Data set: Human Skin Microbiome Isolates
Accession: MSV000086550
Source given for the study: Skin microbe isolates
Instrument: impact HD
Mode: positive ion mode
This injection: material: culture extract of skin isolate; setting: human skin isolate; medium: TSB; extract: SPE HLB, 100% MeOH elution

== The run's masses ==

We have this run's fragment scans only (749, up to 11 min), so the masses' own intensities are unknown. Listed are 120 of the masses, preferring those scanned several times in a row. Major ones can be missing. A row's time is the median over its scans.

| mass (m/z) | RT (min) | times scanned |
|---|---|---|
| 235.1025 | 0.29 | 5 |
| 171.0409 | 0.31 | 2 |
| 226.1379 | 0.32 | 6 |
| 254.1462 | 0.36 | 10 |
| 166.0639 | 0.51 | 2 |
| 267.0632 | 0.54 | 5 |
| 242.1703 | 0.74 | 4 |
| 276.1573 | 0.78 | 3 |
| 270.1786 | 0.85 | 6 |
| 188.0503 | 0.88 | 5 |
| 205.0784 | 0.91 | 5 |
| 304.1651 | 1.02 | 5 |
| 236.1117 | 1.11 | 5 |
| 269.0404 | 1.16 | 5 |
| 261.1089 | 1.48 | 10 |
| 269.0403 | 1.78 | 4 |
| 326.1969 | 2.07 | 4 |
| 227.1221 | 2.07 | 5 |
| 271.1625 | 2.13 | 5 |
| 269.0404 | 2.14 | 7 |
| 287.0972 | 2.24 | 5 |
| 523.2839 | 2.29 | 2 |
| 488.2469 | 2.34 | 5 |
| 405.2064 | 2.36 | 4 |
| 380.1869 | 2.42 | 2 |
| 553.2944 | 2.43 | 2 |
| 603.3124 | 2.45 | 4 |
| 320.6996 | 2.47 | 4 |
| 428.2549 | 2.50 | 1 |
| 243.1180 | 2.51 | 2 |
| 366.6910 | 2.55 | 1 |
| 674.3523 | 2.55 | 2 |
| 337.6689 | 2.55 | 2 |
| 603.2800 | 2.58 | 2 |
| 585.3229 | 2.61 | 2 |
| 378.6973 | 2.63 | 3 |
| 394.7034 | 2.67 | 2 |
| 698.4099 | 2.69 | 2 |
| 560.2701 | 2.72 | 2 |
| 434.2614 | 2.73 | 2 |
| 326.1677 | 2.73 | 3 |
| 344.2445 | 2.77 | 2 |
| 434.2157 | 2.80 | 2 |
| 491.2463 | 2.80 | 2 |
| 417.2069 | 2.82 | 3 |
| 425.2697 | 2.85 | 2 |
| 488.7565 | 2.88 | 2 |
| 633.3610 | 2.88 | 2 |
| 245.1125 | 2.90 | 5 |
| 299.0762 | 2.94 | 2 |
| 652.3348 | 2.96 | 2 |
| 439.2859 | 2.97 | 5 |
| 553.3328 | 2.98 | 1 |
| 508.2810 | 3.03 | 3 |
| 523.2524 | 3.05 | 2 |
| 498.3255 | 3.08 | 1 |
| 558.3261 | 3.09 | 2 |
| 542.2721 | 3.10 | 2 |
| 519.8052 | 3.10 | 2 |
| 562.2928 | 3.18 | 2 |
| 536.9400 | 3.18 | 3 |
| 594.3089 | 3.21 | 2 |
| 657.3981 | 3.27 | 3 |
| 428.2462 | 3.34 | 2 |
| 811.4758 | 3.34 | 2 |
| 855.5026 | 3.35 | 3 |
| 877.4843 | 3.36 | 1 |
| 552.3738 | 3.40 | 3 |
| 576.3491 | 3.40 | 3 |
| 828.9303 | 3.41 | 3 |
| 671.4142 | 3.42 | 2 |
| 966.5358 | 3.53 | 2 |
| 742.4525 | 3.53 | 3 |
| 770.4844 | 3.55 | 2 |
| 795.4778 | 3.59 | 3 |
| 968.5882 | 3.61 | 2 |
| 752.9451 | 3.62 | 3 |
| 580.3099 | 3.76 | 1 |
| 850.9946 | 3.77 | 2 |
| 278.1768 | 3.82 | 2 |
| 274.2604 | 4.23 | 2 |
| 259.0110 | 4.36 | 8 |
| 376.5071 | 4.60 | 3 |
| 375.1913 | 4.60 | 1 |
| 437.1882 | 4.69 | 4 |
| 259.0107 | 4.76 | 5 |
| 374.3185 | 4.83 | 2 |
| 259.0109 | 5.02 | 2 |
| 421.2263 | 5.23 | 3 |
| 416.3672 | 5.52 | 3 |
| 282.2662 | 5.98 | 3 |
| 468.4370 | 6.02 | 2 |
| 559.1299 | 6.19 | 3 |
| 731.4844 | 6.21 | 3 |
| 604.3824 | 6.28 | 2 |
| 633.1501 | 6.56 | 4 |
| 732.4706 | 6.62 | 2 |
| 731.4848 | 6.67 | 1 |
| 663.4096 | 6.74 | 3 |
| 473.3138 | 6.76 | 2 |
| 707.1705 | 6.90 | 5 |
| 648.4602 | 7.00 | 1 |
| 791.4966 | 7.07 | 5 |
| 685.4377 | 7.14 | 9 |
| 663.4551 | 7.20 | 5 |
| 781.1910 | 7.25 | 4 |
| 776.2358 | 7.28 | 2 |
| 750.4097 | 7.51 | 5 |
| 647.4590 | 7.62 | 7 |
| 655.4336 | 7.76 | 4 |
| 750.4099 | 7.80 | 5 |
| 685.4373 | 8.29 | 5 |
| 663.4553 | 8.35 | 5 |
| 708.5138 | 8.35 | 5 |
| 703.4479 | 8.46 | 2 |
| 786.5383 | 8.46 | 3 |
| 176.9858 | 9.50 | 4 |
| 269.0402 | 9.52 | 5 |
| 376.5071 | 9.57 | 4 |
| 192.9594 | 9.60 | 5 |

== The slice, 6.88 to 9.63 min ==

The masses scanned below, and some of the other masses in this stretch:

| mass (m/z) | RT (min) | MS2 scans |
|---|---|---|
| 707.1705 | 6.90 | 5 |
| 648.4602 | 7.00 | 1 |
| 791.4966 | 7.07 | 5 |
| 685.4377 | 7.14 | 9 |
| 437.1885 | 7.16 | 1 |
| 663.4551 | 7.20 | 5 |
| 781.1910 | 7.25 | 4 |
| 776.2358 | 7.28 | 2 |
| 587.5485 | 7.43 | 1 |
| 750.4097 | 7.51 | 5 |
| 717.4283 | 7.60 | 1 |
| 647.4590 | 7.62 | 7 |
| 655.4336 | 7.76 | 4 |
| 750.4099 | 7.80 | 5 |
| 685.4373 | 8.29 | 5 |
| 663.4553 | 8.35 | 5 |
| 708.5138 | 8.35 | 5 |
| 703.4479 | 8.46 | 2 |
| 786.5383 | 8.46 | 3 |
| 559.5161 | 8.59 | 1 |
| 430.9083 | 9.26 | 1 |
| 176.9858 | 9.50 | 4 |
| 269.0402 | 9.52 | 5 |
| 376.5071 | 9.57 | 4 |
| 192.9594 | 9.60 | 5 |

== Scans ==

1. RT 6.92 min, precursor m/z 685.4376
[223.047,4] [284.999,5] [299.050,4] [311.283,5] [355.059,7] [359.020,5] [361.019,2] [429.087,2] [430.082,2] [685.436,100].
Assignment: The ion is C42H63NaO4P+. Another ion of the same compound would help confirm this.

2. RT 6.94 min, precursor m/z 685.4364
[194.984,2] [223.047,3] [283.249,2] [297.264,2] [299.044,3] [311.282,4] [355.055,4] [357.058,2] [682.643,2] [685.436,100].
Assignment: The ion is C42H63NaO4P+. Another ion of the same compound would help confirm this.

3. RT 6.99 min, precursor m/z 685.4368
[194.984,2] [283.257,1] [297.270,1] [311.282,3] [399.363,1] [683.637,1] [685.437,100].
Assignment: The ion is C42H63NaO4P+. Another ion of the same compound would help confirm this.

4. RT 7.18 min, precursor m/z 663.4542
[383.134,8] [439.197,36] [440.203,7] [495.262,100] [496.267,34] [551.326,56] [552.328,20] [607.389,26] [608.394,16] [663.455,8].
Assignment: Mass differences fit C4H8 to 607.389. The ion is C42H64O4P+. A better scan would help confirm this.

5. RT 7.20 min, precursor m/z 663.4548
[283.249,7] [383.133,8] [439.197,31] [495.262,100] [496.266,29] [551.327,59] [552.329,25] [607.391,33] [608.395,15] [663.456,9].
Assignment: Mass differences fit C4H8 to 607.391. The ion is C42H64O4P+. A better scan would help confirm this.

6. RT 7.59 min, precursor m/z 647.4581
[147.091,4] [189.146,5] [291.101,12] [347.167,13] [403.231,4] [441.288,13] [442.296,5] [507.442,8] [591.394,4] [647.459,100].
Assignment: Mass differences fit C4H8 to 591.394. Ion formula probably C42H64O3P+. A better scan would help confirm this.

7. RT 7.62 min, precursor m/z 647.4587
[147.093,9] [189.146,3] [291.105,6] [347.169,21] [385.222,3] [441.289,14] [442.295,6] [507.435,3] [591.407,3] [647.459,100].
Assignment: The ion is C42H64O3P+. A better scan would help confirm this.

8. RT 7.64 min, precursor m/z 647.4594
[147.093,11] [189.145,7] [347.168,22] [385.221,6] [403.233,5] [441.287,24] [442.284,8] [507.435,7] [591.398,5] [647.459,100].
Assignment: The ion is C42H64O3P+. A better scan would help confirm this.

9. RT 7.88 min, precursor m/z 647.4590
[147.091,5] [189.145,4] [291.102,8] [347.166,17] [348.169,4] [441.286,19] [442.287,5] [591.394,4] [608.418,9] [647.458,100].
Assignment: Mass differences fit C4H8 to 591.394. By mass alone: 147.091 C9H11N2+. No confident formula. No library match.

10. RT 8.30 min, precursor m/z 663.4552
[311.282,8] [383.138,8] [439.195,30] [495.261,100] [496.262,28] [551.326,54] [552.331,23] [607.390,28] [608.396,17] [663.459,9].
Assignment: Mass differences fit C4H8 to 607.390. The ion is C42H64O4P+. A better scan would help confirm this.

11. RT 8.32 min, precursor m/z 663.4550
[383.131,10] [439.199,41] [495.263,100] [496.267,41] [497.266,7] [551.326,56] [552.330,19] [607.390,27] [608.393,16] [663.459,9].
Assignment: Mass differences fit C4H8 to 607.390. The ion is C42H64O4P+. A better scan would help confirm this.

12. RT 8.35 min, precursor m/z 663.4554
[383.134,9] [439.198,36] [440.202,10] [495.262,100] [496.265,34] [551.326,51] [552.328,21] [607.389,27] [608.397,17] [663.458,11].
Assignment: The ion is C42H64O4P+. A better scan would help confirm this.

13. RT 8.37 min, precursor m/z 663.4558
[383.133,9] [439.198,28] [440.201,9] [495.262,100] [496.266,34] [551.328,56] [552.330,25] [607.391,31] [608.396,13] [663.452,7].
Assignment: Mass differences fit C4H8 to 607.391. The ion is C42H64O4P+. A better scan would help confirm this.

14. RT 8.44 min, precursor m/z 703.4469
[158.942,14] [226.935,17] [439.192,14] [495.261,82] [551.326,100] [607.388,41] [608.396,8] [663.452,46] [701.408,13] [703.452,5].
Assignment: Ion formula probably C42H65NaO5P+.

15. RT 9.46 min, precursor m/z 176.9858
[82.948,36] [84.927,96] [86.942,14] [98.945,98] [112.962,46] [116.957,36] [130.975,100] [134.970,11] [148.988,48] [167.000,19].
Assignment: Reads as inorganic or metal-containing ion.

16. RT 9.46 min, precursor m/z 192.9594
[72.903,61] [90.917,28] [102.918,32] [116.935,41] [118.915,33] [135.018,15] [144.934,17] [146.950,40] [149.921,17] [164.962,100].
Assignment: Reads as inorganic or metal-containing ion.

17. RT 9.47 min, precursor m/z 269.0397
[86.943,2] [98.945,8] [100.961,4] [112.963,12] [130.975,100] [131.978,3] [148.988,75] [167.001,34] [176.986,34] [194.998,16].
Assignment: Reads as inorganic or metal-containing ion.

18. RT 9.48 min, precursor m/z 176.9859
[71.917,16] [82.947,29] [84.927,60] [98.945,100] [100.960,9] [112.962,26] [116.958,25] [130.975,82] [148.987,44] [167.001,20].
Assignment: Reads as inorganic or metal-containing ion.

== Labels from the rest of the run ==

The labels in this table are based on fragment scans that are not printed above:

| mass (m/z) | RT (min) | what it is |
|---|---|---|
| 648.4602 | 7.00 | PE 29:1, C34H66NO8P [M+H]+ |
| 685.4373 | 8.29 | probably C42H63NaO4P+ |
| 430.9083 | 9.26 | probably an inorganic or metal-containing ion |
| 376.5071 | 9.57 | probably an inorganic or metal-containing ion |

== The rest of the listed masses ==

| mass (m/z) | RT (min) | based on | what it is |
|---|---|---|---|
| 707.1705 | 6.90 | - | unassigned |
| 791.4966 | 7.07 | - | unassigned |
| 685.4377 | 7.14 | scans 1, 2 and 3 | probably C42H63NaO4P+ |
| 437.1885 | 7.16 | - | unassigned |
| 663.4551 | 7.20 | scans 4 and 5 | probably C42H64O4P+ |
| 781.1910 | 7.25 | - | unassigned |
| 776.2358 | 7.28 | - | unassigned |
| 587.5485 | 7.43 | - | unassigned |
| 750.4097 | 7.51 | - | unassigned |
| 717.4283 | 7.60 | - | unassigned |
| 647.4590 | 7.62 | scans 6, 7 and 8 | tentatively C42H64O3P+ |
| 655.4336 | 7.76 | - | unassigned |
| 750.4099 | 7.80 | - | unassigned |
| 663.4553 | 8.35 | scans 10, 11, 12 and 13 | probably C42H64O4P+ |
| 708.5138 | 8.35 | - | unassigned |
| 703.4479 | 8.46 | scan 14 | tentatively C42H65NaO5P+ |
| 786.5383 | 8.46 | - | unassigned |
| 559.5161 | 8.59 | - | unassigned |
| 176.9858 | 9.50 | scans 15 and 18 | probably an inorganic or metal-containing ion |
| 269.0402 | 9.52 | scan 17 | probably an inorganic or metal-containing ion |
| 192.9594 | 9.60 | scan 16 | probably an inorganic or metal-containing ion |